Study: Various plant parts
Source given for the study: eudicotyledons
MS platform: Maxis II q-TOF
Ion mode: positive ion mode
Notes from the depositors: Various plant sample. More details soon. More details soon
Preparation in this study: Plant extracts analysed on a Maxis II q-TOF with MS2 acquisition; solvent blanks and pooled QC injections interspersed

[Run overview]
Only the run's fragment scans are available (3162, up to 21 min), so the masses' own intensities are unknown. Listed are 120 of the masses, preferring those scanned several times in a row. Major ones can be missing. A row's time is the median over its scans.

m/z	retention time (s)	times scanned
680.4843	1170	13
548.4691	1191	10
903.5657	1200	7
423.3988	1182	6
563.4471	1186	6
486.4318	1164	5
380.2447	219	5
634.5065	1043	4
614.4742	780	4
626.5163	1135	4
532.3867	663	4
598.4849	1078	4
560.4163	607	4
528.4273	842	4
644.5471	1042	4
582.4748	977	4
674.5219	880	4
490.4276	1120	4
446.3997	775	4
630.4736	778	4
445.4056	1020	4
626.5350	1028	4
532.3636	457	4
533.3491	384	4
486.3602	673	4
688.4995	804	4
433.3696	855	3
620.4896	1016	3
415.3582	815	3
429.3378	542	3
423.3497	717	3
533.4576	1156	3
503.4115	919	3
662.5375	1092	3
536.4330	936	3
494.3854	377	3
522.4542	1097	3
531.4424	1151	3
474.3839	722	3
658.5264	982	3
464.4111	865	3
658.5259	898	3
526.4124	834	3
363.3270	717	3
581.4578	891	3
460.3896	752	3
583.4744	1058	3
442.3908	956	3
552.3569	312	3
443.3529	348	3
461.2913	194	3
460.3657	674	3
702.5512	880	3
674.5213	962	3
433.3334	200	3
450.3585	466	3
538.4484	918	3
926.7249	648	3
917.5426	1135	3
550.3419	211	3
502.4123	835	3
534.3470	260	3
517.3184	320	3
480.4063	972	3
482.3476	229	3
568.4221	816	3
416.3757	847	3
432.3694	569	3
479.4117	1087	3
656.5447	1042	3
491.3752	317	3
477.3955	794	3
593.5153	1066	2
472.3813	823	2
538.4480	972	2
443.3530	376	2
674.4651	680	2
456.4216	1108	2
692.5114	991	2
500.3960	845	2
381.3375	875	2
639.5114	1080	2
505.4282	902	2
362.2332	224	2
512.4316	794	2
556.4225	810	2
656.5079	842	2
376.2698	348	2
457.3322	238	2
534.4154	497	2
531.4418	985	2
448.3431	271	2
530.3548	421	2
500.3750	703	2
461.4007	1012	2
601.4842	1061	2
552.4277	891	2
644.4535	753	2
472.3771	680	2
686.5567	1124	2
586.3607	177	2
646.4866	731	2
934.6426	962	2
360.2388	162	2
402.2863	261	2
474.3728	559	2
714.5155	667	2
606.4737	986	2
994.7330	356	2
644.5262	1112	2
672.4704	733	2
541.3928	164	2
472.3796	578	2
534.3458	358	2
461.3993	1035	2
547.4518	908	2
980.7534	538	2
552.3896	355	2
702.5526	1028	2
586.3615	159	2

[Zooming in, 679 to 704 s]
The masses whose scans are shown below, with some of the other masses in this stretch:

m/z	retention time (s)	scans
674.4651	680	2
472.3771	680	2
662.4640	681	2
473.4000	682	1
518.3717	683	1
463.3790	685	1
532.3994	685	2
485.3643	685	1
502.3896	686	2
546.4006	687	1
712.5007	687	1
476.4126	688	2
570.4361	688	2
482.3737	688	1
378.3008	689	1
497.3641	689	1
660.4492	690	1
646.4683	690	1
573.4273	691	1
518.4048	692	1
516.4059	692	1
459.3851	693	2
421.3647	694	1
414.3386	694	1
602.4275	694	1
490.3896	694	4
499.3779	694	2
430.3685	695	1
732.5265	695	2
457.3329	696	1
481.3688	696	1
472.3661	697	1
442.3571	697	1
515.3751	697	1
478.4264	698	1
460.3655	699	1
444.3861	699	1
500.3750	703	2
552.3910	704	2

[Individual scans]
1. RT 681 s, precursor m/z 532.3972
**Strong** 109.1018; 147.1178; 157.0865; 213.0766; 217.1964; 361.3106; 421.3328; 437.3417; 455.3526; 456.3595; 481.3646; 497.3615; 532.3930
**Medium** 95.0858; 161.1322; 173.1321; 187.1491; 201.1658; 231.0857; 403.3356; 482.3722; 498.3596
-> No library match. No formula scored well. Precursor loses H2O + NH3 to 497.3615. By mass alone: 109.1018 C8H13+, 95.0858 C7H11+.

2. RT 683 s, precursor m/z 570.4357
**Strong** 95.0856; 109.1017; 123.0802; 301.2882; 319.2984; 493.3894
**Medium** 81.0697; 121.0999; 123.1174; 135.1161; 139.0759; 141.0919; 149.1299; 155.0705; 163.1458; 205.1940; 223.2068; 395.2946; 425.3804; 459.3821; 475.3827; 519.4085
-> Likely formula C32H56O7 ([M+NH4]+, ion C32H60NO7+). A better scan would help confirm this.
Assigned peaks: 81.0697 C6H9+; 95.0856 C7H11+; 109.1017 C8H13+; 123.0802 C8H11O+; 139.0759 C8H11O2+; 141.0919 C8H13O2+; 155.0705 C8H11O3+; 223.2068 C15H27O+; 301.2882 C22H37+; 425.3804 C30H49O+; 459.3821 C30H51O3+; 475.3827 C30H51O4+; 493.3894 C30H53O5+

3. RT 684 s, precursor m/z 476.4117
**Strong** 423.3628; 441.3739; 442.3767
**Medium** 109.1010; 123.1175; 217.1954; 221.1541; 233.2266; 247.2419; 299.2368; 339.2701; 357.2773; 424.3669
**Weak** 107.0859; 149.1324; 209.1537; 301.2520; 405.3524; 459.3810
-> Likely formula C30H50O3 ([M+NH4]+, ion C30H54NO3+).
Assigned peaks: 107.0859 C8H11+; 109.1010 C8H13+; 209.1537 C13H21O2+; 217.1954 C16H25+; 221.1541 C14H21O2+; 233.2266 C17H29+; 247.2419 C18H31+; 301.2520 C21H33O+; 405.3524 C30H45+; 423.3628 C30H47O+; 441.3739 C30H49O2+

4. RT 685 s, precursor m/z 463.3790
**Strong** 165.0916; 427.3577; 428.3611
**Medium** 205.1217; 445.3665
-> Composition C29H51O4+; not identified further. Likely class: Prenol lipids.
Assigned peaks: 165.0916 C10H13O2+; 427.3577 C29H47O2+; 445.3665 C29H49O3+

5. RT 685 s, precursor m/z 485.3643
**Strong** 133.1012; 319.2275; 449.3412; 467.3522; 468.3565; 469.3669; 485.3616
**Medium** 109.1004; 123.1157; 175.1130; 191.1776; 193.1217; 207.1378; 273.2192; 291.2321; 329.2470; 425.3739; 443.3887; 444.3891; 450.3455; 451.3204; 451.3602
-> Composition C31H49O4+; not identified further.
Assigned peaks: 175.1130 C12H15O+; 207.1378 C13H19O2+; 291.2321 C19H31O2+; 319.2275 C20H31O3+; 329.2470 C22H33O2+; 449.3412 C31H45O2+; 451.3204 C30H43O3+; 467.3522 C31H47O3+; 485.3616 C31H49O4+ (precursor)

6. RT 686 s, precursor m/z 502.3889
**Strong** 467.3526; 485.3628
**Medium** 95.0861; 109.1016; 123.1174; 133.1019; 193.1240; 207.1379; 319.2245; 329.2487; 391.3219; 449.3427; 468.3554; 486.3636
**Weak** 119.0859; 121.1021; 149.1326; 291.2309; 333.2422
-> Likely formula C31H48O4 ([M+NH4]+, ion C31H52NO4+).
Assigned peaks: 95.0861 C7H11+; 109.1016 C8H13+; 119.0859 C9H11+; 193.1240 C12H17O2+; 207.1379 C13H19O2+; 329.2487 C22H33O2+; 333.2422 C21H33O3+; 391.3219 C25H43O3+; 449.3427 C31H45O2+; 467.3526 C31H47O3+; 485.3628 C31H49O4+

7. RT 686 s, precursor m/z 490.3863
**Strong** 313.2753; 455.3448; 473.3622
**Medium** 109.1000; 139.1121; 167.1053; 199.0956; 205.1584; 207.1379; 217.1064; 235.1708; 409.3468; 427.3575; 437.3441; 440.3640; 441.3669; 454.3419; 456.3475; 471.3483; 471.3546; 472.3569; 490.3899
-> Tentative composition C30H52NO4+. A better scan would help confirm this.

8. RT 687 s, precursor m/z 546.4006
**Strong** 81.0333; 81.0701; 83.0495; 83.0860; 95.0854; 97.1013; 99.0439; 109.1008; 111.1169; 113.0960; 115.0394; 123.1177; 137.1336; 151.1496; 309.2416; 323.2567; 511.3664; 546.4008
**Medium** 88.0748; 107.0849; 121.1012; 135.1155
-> Tentative composition C29H56NO8+. A better scan would help confirm this.
Assigned peaks: 81.0333 C5H5O+; 81.0701 C6H9+; 83.0495 C5H7O+; 83.0860 C6H11+; 95.0854 C7H11+; 97.1013 C7H13+; 99.0439 C5H7O2+; 107.0849 C8H11+; 109.1008 C8H13+; 111.1169 C8H15+; 113.0960 C7H13O+; 115.0394 C5H7O3+; 137.1336 C10H17+; 151.1496 C11H19+; 309.2416 C19H33O3+; 511.3664 C29H51O7+; 546.4008 C29H56NO8+ (precursor)

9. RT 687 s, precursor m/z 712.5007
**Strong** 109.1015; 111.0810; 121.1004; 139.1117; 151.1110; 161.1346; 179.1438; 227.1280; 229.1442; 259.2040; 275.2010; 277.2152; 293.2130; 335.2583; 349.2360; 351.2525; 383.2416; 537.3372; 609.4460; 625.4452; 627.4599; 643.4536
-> Tentative composition C39H70NO10+.
Assigned peaks: 109.1015 C8H13+; 111.0810 C7H11O+; 139.1117 C9H15O+; 179.1438 C12H19O+; 227.1280 C12H19O4+; 229.1442 C12H21O4+; 275.2010 C18H27O2+; 293.2130 C18H29O3+; 335.2583 C21H35O3+; 351.2525 C21H35O4+

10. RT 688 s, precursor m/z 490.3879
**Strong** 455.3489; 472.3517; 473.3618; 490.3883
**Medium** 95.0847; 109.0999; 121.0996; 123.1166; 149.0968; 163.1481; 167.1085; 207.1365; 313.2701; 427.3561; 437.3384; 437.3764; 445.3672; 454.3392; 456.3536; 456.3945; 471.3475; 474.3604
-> Tentative composition C30H52NO4+. A better scan would help confirm this.

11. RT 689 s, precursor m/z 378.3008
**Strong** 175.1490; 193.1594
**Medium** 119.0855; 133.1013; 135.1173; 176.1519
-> Composition C23H40NO3+; not identified further. Likely class: Prenol lipids.
Assigned peaks: 119.0855 C9H11+; 193.1594 C13H21O+

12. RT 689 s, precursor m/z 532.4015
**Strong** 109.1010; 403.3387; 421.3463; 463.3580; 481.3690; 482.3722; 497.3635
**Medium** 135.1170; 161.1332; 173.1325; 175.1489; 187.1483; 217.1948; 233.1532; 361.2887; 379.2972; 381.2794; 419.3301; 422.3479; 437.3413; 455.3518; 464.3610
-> Likely formula C32H50O5 ([M+NH4]+, ion C32H54NO5+).

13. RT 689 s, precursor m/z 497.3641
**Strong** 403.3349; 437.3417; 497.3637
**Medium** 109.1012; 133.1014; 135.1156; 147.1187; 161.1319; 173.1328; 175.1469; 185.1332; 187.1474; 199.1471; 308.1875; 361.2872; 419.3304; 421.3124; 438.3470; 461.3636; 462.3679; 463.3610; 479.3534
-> Composition C32H49O4+; not identified further.
Assigned peaks: 109.1012 C8H13+; 173.1328 C13H17+; 185.1332 C14H17+; 403.3349 C30H43+; 419.3304 C30H43O+; 421.3124 C29H41O2+; 437.3417 C30H45O2+; 479.3534 C32H47O3+; 497.3637 C32H49O4+ (precursor)

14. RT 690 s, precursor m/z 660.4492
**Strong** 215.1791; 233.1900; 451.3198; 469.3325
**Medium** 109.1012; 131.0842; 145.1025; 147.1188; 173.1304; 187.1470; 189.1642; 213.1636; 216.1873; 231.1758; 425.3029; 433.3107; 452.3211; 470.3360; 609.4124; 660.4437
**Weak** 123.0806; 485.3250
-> Tentative composition C38H62NO8+.
Assigned peaks: 109.1012 C8H13+; 123.0806 C8H11O+; 145.1025 C11H13+; 189.1642 C14H21+; 213.1636 C16H21+; 215.1791 C16H23+; 231.1758 C16H23O+; 233.1900 C16H25O+; 451.3198 C30H43O3+; 469.3325 C30H45O4+; 485.3250 C30H45O5+; 660.4437 C38H62NO8+ (precursor)

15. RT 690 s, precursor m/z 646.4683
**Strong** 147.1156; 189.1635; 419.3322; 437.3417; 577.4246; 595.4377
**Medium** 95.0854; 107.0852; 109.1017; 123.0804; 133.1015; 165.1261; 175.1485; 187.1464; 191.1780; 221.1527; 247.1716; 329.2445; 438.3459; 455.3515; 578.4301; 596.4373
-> Tentative composition C38H64NO7+.

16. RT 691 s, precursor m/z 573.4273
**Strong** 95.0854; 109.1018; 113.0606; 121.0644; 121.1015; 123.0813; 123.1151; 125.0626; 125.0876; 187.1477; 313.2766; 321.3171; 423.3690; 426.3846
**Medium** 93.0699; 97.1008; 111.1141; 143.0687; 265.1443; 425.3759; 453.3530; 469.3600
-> Tentative composition C34H57N2O5+. This ion alone may not settle the call.
Assigned peaks: 93.0699 C7H9+; 95.0854 C7H11+; 97.1008 C7H13+; 109.1018 C8H13+; 113.0606 C6H9O2+; 121.0644 C8H9O+; 123.0813 C8H11O+; 187.1477 C14H19+; 265.1443 C15H21O4+; 313.2766 C19H37O3+; 321.3171 C22H41O+; 425.3759 C25H49N2O3+; 469.3600 C33H45N2+

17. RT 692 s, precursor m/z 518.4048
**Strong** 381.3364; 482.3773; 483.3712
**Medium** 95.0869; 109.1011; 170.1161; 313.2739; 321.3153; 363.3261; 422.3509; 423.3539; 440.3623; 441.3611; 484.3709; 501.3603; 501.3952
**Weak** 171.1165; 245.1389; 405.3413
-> Tentative composition C28H56NO7+. The call may need more than this one scan.
Assigned peaks: 95.0869 C7H11+; 109.1011 C8H13+; 171.1165 C13H15+; 245.1389 C12H21O5+; 313.2739 C19H37O3+; 321.3153 C22H41O+; 381.3364 C24H45O3+; 422.3509 C22H48NO6+; 441.3611 C26H49O5+; 483.3712 C28H51O6+

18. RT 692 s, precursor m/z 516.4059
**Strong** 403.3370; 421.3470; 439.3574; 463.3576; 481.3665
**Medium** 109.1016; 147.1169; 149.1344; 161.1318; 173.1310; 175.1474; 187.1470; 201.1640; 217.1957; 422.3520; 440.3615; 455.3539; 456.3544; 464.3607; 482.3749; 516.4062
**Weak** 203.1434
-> Likely formula C32H50O4 ([M+NH4]+, ion C32H54NO4+).
Assigned peaks: 109.1016 C8H13+; 201.1640 C15H21+; 203.1434 C14H19O+; 217.1957 C16H25+; 403.3370 C30H43+; 421.3470 C30H45O+; 439.3574 C30H47O2+; 455.3539 C30H47O3+; 463.3576 C32H47O2+; 481.3665 C32H49O3+; 482.3749 C32H50O3+•; 516.4062 C32H54NO4+ (precursor)

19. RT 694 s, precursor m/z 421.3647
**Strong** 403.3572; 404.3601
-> Formula only (level 4): C22H48N2O5, [M+H]+.
Assigned peaks: 403.3572 C22H47N2O4+

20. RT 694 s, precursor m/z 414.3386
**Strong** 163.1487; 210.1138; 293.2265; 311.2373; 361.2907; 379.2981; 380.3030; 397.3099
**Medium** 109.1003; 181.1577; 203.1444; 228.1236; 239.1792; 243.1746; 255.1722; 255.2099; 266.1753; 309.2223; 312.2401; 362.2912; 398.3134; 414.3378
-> Composition C27H44NO2+; not identified further.

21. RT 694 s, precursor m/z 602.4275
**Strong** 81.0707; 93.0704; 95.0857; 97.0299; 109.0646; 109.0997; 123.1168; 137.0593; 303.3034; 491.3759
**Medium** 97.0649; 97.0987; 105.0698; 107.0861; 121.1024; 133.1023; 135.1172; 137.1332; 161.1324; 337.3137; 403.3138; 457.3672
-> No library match. No formula scored well. By mass alone: 137.1332 C10H17+, 107.0861 C8H11+, 105.0698 C8H9+, 95.0857 C7H11+, 93.0704 C7H9+, 81.0707 C6H9+.

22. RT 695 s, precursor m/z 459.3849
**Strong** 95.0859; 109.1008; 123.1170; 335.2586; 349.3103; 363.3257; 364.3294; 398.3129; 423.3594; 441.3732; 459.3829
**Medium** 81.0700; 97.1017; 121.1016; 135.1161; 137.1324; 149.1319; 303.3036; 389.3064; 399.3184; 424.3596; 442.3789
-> Composition C30H51O3+; not identified further.
Assigned peaks: 81.0700 C6H9+; 95.0859 C7H11+; 97.1017 C7H13+; 109.1008 C8H13+; 137.1324 C10H17+; 335.2586 C21H35O3+; 349.3103 C23H41O2+; 363.3257 C24H43O2+; 389.3064 C25H41O3+; 441.3732 C30H49O2+; 459.3829 C30H51O3+ (precursor)

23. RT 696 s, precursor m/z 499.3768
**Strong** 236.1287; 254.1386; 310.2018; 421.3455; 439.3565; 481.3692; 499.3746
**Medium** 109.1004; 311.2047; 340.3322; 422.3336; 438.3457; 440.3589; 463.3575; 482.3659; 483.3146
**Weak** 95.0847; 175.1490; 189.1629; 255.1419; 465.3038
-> Elutes with scan 18, and together they fit one molecule, C32H50O4, as [M+NH4]+ there and [M+H]+ here. So this ion is probably C32H51O4+.

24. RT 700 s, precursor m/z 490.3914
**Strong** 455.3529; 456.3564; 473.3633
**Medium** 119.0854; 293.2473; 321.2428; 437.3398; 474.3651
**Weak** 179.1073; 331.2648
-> Composition C30H52NO4+; not identified further.
Assigned peaks: 119.0854 C9H11+; 179.1073 C11H15O2+; 293.2473 C19H33O2+; 321.2428 C20H33O3+; 331.2648 C22H35O2+; 455.3529 C30H47O3+; 473.3633 C30H49O4+

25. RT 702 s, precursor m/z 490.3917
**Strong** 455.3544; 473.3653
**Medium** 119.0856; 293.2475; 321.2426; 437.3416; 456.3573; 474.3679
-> Likely formula C30H48O4 ([M+NH4]+, ion C30H52NO4+).
Assigned peaks: 119.0856 C9H11+; 293.2475 C19H33O2+; 321.2426 C20H33O3+; 437.3416 C30H45O2+; 455.3544 C30H47O3+; 473.3653 C30H49O4+

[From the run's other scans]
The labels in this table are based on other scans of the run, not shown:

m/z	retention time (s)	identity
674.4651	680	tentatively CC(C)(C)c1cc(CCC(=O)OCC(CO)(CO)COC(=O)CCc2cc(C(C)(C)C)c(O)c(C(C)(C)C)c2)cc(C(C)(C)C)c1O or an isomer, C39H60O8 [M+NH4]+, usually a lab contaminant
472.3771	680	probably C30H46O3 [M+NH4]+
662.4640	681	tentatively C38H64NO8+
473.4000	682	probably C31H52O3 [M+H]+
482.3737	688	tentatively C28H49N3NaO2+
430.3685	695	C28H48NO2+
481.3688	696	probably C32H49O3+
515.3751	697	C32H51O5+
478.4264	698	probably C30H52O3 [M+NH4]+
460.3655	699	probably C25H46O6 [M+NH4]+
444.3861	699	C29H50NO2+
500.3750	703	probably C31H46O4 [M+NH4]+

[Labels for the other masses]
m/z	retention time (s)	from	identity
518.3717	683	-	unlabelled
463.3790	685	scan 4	C29H51O4+
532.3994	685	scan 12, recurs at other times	probably C32H50O5 [M+NH4]+ (perhaps background, or a peak's tail)
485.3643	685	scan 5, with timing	probably [M+H]+ of the molecule that gives 502.3896 (C31H48O4)
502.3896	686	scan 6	probably C31H48O4 [M+NH4]+
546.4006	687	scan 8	tentatively C29H56NO8+
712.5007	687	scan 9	tentatively C39H70NO10+
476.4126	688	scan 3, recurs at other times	probably C30H50O3 [M+NH4]+ (perhaps background, or a peak's tail)
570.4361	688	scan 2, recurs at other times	probably C32H56O7 [M+NH4]+ (perhaps background, or a peak's tail)
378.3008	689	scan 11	C23H40NO3+
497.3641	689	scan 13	C32H49O4+
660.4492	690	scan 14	tentatively C38H62NO8+
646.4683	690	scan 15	tentatively C38H64NO7+
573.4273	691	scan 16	tentatively C34H57N2O5+
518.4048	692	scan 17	tentatively C28H56NO7+
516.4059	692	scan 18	probably C32H50O4 [M+NH4]+
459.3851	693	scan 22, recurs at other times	C30H51O3+ (perhaps background, or a peak's tail)
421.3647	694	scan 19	probably C22H48N2O5 [M+H]+
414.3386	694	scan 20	probably C27H44NO2+
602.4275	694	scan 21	unlabelled
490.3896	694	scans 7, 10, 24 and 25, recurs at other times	probably C30H48O4 [M+NH4]+ (perhaps background, or a peak's tail)
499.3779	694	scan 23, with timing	probably [M+H]+ of the molecule that gives 516.4059 (C32H50O4)
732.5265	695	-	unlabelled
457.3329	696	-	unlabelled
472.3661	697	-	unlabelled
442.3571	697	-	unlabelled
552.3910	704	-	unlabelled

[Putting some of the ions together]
- At 686 s, 2 masses probably come from one molecule, C31H48O4: 502.3896 [M+NH4]+ and 485.3643 [M+H]+.
- At 692 s, 2 masses probably come from one molecule, C32H50O4: 516.4059 [M+NH4]+ and 499.3779 [M+H]+.